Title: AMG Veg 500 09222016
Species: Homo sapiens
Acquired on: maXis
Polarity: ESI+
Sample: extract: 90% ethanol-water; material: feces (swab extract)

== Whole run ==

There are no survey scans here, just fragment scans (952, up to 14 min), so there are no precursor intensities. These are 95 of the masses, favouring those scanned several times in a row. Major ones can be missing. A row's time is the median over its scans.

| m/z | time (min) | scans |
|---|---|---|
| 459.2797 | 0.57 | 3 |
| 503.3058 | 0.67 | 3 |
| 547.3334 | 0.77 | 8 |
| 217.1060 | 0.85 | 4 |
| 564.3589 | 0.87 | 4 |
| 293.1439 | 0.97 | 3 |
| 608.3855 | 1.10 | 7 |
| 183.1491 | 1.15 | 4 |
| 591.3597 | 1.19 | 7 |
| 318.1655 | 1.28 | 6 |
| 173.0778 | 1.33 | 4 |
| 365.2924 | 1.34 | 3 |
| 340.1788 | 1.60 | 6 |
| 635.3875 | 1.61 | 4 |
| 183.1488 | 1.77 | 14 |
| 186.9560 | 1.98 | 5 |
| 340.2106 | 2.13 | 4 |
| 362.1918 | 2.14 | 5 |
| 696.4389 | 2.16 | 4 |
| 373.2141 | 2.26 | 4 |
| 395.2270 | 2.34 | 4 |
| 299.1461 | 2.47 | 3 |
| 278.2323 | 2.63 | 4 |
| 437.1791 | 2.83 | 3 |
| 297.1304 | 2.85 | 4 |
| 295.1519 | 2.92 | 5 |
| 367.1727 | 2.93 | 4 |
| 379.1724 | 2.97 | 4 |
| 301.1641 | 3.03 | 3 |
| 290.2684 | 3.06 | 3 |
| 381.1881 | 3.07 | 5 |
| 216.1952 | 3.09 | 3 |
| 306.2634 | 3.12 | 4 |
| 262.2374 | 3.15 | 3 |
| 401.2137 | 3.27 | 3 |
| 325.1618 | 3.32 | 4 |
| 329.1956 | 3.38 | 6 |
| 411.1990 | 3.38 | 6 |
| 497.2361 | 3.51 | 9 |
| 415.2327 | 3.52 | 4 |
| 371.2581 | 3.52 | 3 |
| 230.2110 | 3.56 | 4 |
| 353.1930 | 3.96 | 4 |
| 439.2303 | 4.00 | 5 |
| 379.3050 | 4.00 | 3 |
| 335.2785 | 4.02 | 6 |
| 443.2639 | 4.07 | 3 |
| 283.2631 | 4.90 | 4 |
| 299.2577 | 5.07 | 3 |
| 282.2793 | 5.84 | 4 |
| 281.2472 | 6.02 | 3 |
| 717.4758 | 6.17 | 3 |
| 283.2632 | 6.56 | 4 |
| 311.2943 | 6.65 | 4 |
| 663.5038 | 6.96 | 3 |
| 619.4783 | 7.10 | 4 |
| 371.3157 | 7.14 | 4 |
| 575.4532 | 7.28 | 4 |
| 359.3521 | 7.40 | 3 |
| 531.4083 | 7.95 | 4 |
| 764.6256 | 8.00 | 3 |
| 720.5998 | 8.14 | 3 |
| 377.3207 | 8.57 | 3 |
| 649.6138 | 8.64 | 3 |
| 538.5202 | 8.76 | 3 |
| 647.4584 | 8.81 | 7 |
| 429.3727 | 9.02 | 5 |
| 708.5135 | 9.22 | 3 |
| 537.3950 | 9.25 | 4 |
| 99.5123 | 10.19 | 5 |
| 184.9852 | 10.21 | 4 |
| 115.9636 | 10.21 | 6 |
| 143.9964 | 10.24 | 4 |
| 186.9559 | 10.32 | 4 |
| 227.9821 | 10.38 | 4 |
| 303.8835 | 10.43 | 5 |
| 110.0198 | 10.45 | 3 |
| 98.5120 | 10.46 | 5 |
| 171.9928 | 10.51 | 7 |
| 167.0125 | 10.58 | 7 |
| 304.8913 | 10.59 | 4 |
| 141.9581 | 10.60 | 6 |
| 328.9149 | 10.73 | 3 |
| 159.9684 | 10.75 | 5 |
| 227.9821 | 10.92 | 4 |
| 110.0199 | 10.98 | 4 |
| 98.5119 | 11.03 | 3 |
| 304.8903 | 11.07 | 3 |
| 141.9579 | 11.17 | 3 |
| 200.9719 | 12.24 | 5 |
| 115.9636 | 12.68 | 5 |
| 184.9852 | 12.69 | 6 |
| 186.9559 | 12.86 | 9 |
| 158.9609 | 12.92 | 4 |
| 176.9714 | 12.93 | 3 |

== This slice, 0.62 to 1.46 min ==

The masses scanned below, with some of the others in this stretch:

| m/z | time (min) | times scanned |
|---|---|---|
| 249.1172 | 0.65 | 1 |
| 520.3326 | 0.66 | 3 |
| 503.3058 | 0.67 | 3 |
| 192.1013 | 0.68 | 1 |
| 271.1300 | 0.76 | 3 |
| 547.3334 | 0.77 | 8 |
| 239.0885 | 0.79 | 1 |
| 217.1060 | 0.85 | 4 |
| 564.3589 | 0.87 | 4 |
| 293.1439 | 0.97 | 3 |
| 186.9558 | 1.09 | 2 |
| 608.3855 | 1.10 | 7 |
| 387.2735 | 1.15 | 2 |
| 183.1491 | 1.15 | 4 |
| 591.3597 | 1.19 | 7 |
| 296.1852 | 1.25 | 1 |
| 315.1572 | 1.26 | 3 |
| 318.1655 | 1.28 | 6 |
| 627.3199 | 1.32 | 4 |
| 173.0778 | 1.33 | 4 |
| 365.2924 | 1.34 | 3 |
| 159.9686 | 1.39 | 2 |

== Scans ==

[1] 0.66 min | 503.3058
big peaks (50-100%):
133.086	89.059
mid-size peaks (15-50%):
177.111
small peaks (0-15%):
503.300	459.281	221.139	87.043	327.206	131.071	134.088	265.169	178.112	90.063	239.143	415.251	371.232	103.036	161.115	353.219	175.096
Neutral formula C22H46O12 ([M+H]+); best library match undecaethylene glycol, SMILES OCCOCCOCCOCCOCCOCCOCCOCCOCCOCCOCCO.
Peaks:
- m/z 503.300 C22H47O12+ precursor
- m/z 459.281 C20H43O11+
- m/z 177.111 C8H17O4+ (*CCOCCOCCOCCO)
- m/z 175.096 C8H15O4+
- m/z 133.086 C6H13O3+ (*CCOCCOCCO)
- m/z 131.071 C6H11O3+
- m/z 89.059 C4H9O2+ (*CCOCCO)
- m/z 87.043 C4H7O2+

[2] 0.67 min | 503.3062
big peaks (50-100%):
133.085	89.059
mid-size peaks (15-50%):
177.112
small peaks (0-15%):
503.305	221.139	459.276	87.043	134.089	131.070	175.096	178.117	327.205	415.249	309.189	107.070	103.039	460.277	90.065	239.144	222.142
Putatively undecaethylene glycol (C22H46O12, [M+H]+): OCCOCCOCCOCCOCCOCCOCCOCCOCCOCCOCCO.
Peaks:
- m/z 503.305 C22H47O12+ precursor
- m/z 239.144 C17H19O+
- m/z 221.139 C10H21O5+ (*CCOCCOCCOCCOCCO)
- m/z 177.112 C8H17O4+ (*CCOCCOCCOCCO)
- m/z 175.096 C8H15O4+
- m/z 133.085 C6H13O3+ (*CCOCCOCCO)
- m/z 131.070 C6H11O3+
- m/z 107.070 C4H11O3+ (*OCCOCCO)
- m/z 89.059 C4H9O2+ (*CCOCCO)
- m/z 87.043 C4H7O2+

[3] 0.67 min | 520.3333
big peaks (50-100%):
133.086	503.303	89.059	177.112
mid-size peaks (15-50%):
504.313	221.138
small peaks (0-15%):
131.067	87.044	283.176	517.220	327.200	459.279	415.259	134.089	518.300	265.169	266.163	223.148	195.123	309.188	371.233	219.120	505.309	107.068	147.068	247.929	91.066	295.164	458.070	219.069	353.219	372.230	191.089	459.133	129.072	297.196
Comes out with scan 1, and the two masses fit one molecule, C22H46O12, as [M+H]+ there and [M+NH4]+ here. [M+NH4]+ of C22H46O12. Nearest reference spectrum undecaethylene glycol, OCCOCCOCCOCCOCCOCCOCCOCCOCCOCCOCCO; the fit is partial, so an isomer is as likely.
Peaks:
- m/z 503.303 C22H47O12+
- m/z 221.138 C10H21O5+
- m/z 177.112 C8H17O4+
- m/z 133.086 C6H13O3+
- m/z 89.059 C4H9O2+
- m/z 87.044 C4H7O2+

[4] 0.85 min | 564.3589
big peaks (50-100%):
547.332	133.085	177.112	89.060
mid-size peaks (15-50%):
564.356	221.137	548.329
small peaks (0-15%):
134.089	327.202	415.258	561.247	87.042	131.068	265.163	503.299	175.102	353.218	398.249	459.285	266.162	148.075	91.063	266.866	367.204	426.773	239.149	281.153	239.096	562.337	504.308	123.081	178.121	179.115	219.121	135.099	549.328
Tentative: dodecaethylene glycol (C24H50O13, [M+NH4]+), OCCOCCOCCOCCOCCOCCOCCOCCOCCOCCOCCOCCO, or a close isomer.
Peaks:
- m/z 564.356 C24H54NO13+ precursor
- m/z 547.332 C24H51O13+
- m/z 265.163 C12H25O6+
- m/z 221.137 C10H21O5+
- m/z 177.112 C8H17O4+
- m/z 133.085 C6H13O3+
- m/z 89.060 C4H9O2+

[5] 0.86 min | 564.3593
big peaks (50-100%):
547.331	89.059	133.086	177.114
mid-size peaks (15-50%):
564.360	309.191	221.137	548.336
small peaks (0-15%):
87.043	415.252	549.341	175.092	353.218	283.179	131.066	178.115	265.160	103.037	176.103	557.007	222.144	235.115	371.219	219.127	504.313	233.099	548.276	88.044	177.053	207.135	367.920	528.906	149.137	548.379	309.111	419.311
Composition C24H54NO13+; not identified further. Class: Organooxygen compounds.
Peaks:
- m/z 564.360 C24H54NO13+ precursor
- m/z 547.331 C24H51O13+
- m/z 415.252 C18H39O10+
- m/z 309.191 C14H29O7+
- m/z 265.160 C19H21O+
- m/z 221.137 C10H21O5+
- m/z 177.114 C11H15NO+•
- m/z 133.086 C6H13O3+
- m/z 89.059 C4H9O2+
- m/z 87.043 C4H7O2+

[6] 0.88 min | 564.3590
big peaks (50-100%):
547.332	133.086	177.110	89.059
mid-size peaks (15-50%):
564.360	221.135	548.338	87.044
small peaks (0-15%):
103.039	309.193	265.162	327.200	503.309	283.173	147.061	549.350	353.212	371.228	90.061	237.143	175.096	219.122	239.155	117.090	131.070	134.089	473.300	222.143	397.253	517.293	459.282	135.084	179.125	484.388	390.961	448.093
dodecaethylene glycol, OCCOCCOCCOCCOCCOCCOCCOCCOCCOCCOCCOCCO; C24H50O13, [M+NH4]+. No standard was run. Class: Organooxygen compounds.
Candidates for C24H50O13 [M+NH4]+, with the chance of each:
- 96% dodecaethylene glycol, OCCOCCOCCOCCOCCOCCOCCOCCOCCOCCOCCOCCO
- 4% other
Peaks:
- m/z 564.360 C24H54NO13+ precursor
- m/z 547.332 C24H51O13+
- m/z 371.228 C16H35O9+ (*OCCOCCOCCOCCOCCOCCOCCOCCO)
- m/z 327.200 C14H31O8+ (*OCCOCCOCCOCCOCCOCCOCCO)
- m/z 283.173 C12H27O7+ (*OCCOCCOCCOCCOCCOCCO)
- m/z 133.086 C6H13O3+ (*CCOCCOCCO)
- m/z 103.039 C4H7O3+
- m/z 89.059 C4H9O2+ (*CCOCCO)
- m/z 87.044 C4H7O2+

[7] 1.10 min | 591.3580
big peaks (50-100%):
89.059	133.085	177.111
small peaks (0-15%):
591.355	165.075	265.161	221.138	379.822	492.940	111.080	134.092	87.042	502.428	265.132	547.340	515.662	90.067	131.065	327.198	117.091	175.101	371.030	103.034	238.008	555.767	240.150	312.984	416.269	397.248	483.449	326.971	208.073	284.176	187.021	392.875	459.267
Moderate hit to HO-PEG13-OH, OCCOCCOCCOCCOCCOCCOCCOCCOCCOCCOCCOCCOCCO; C26H54O14 as [M+H]+. The formula is firmer than the structure.
Peaks:
- m/z 591.355 C26H55O14+ precursor
- m/z 221.138 C10H21O5+
- m/z 177.111 C8H17O4+
- m/z 133.085 C6H13O3+
- m/z 117.091 C6H13O2+
- m/z 89.059 C4H9O2+

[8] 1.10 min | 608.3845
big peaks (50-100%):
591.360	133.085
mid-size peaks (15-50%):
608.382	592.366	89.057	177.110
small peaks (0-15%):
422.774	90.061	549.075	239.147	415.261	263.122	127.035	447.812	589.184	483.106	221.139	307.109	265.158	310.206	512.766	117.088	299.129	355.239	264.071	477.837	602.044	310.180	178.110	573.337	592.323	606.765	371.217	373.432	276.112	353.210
HO-PEG13-OH, OCCOCCOCCOCCOCCOCCOCCOCCOCCOCCOCCOCCOCCO; C26H54O14, [M+NH4]+. No standard was run.
Candidates for C26H54O14 [M+NH4]+, with the chance of each:
- 100% HO-PEG13-OH, OCCOCCOCCOCCOCCOCCOCCOCCOCCOCCOCCOCCOCCO
- 0% other
Peaks:
- m/z 608.382 C26H58NO14+ precursor
- m/z 591.360 C26H55O14+
- m/z 310.180 C20H24NO2+
- m/z 299.129 C18H19O4+
- m/z 265.158 C19H21O+
- m/z 264.071 C9H14NO8+
- m/z 239.147 C10H23O6+ (*OCCOCCOCCOCCOCCO)
- m/z 221.139 C10H21O5+ (*CCOCCOCCOCCOCCO)
- m/z 133.085 C6H13O3+ (*CCOCCOCCO)

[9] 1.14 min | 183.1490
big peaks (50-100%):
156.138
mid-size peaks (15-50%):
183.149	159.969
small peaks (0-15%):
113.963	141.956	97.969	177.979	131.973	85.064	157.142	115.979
Likely formula C10H18N2O ([M+H]+, ion C10H19N2O+).
Peaks:
- m/z 183.149 C10H19N2O+ precursor
- m/z 156.138 C9H18NO+

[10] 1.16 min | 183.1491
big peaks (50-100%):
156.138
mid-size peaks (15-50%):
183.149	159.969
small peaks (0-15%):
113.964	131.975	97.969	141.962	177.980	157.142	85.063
Likely formula C10H18N2O ([M+H]+, ion C10H19N2O+).
Peaks:
- m/z 183.149 C10H19N2O+ precursor
- m/z 156.138 C9H18NO+

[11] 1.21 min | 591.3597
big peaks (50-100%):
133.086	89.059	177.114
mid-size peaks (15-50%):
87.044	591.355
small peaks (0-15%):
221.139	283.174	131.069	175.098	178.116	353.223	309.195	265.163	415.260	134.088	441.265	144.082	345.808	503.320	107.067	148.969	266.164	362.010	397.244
HO-PEG13-OH, OCCOCCOCCOCCOCCOCCOCCOCCOCCOCCOCCOCCOCCO; C26H54O14, [M+H]+. No standard was run.
Candidates for C26H54O14 [M+H]+, with the chance of each:
- 92% HO-PEG13-OH, OCCOCCOCCOCCOCCOCCOCCOCCOCCOCCOCCOCCOCCO
- 8% other
Peaks:
- m/z 591.355 C26H55O14+ precursor
- m/z 283.174 C12H27O7+ (*OCCOCCOCCOCCOCCOCCO)
- m/z 221.139 C10H21O5+ (*CCOCCOCCOCCOCCO)
- m/z 133.086 C6H13O3+ (*CCOCCOCCO)
- m/z 89.059 C4H9O2+ (*CCOCCO)
- m/z 87.044 C4H7O2+

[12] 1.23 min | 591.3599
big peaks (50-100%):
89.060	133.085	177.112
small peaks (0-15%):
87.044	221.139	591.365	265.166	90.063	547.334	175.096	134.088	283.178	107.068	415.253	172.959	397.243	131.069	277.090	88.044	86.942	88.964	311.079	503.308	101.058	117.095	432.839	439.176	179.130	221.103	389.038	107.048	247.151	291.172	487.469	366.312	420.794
C26H54O14, [M+H]+: HO-PEG13-OH or an isomer (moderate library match). OCCOCCOCCOCCOCCOCCOCCOCCOCCOCCOCCOCCOCCO.
Peaks:
- m/z 265.166 C12H25O6+
- m/z 221.139 C10H21O5+
- m/z 177.112 C8H17O4+
- m/z 175.096 C8H15O4+
- m/z 133.085 C6H13O3+
- m/z 89.060 C4H9O2+
- m/z 87.044 C4H7O2+

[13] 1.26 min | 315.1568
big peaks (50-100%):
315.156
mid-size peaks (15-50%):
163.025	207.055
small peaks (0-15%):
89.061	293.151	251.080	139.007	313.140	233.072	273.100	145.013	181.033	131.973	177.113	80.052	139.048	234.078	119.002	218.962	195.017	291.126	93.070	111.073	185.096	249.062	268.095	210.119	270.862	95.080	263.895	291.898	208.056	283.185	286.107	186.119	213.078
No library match. Formula: undetermined. Low-mass fragments fit 145.013 C5H5O5+, 93.070 C7H9+.

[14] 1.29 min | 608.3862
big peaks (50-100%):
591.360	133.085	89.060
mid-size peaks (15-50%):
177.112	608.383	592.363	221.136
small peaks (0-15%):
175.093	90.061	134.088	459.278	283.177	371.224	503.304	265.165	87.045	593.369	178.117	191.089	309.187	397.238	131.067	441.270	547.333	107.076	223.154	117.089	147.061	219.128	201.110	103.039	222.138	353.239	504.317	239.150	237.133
Likely HO-PEG13-OH, OCCOCCOCCOCCOCCOCCOCCOCCOCCOCCOCCOCCOCCO (C26H54O14, [M+NH4]+).
Candidates for C26H54O14 [M+NH4]+, with the chance of each:
- 86% HO-PEG13-OH, OCCOCCOCCOCCOCCOCCOCCOCCOCCOCCOCCOCCOCCO
- 14% other
Peaks:
- m/z 608.383 C26H58NO14+ precursor
- m/z 591.360 C26H55O14+
- m/z 547.333 C24H51O13+ (*OCCOCCOCCOCCOCCOCCOCCOCCOCCOCCOCCOCCO)
- m/z 503.304 C22H47O12+ (*OCCOCCOCCOCCOCCOCCOCCOCCOCCOCCOCCO)
- m/z 459.278 C20H43O11+ (*OCCOCCOCCOCCOCCOCCOCCOCCOCCOCCO)
- m/z 265.165 C12H25O6+ (*CCOCCOCCOCCOCCOCCO)
- m/z 177.112 C8H17O4+ (*CCOCCOCCOCCO)
- m/z 133.085 C6H13O3+ (*CCOCCOCCO)
- m/z 89.060 C4H9O2+ (*CCOCCO)
- m/z 87.045 C4H7O2+

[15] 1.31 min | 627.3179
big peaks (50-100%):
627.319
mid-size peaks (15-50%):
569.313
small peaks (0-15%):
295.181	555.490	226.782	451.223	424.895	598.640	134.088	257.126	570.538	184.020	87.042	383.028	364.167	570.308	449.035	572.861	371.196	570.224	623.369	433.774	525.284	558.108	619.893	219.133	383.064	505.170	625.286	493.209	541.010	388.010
Ion formula probably C36H43N4O6+.
Peaks:
- m/z 627.319 C36H43N4O6+ precursor
- m/z 569.313 C34H41N4O4+
- m/z 525.284 C32H37N4O3+
- m/z 451.223 C26H31N2O5+
- m/z 371.196 C21H27N2O4+
- m/z 295.181 C19H23N2O+
- m/z 257.126 C15H17N2O2+
- m/z 219.133 C9H19N2O4+

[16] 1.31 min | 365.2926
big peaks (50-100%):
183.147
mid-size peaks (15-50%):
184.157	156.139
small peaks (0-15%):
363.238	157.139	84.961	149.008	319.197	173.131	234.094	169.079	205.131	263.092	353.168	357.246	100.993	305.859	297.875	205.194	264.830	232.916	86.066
Ion formula probably C20H37N4O2+. A better scan would help confirm this. Much of the strong signal is not assigned to this ion.

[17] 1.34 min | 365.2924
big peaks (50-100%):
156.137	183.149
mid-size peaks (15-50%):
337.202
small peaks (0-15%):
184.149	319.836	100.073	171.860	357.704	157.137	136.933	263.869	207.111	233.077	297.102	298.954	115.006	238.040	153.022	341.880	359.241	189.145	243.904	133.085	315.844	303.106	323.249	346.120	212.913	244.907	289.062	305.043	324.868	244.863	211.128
Ion formula probably C20H37N4O2+. A better scan would help confirm this.
Peaks:
- m/z 183.149 C10H19N2O+
- m/z 156.137 C9H18NO+

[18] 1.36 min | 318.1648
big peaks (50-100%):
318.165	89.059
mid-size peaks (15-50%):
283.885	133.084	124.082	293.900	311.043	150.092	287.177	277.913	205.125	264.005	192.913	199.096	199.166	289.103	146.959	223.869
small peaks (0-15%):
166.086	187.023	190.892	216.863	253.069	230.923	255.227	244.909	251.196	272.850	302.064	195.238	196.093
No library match. Formula: undetermined. Low-mass fragments fit 150.092 C9H12NO+, 89.059 C4H9O2+. Commonly read as 89.059 (polyethylene glycol unit), though other structures fit.

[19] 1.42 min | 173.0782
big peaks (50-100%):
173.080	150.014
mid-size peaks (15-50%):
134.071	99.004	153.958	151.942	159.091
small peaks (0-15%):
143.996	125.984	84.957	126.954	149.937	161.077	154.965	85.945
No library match. Formula: undetermined. Low-mass fragments fit 134.071 C7H8N3+.

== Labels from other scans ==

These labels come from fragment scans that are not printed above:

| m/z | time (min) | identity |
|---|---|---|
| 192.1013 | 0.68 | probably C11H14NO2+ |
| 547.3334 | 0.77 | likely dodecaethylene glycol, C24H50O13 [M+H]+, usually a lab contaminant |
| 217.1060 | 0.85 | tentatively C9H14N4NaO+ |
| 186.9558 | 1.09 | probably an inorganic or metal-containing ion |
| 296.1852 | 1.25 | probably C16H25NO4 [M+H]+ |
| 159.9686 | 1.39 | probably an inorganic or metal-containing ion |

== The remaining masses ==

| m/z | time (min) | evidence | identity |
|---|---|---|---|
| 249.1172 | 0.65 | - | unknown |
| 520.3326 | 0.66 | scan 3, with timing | probably [M+NH4]+ of the molecule that gives 503.3058 (putatively undecaethylene glycol), usually a lab contaminant |
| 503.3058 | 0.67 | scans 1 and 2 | putatively undecaethylene glycol, C22H46O12 [M+H]+, usually a lab contaminant |
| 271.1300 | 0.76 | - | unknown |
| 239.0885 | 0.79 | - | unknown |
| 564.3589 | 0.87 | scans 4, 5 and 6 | dodecaethylene glycol, C24H50O13 [M+NH4]+, usually a lab contaminant |
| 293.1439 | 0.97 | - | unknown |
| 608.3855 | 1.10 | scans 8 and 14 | HO-PEG13-OH, C26H54O14 [M+NH4]+, usually a lab contaminant |
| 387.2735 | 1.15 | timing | probably [2M+Na]+ of the molecule that gives 183.1491 (C10H18N2O) |
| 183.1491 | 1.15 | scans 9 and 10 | probably C10H18N2O [M+H]+ |
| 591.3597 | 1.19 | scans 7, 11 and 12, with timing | HO-PEG13-OH, C26H54O14 [M+H]+, usually a lab contaminant, though it may just be [2M+H]+ of the molecule that gives 296.1852 (C16H25NO4) |
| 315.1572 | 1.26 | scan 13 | unknown |
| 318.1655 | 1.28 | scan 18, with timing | probably [M+Na]+ of the molecule that gives 296.1852 (C16H25NO4) |
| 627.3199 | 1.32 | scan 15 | tentatively C36H43N4O6+ |
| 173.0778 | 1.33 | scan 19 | unknown |
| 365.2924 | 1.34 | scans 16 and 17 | tentatively C20H37N4O2+ (the spectrum may be mixed) |

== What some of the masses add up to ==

- At 0.67 min, 2 masses probably come from one molecule, putatively undecaethylene glycol (C22H46O12), usually a lab contaminant: 503.3058 [M+H]+ and 520.3326 [M+NH4]+.
- At 1.15 min, 2 masses probably come from one molecule, C10H18N2O: 183.1491 [M+H]+ and 387.2735 [2M+Na]+.
- At 1.25 min, 2 masses probably come from one molecule, C16H25NO4: 296.1852 [M+H]+ and 318.1655 [M+Na]+.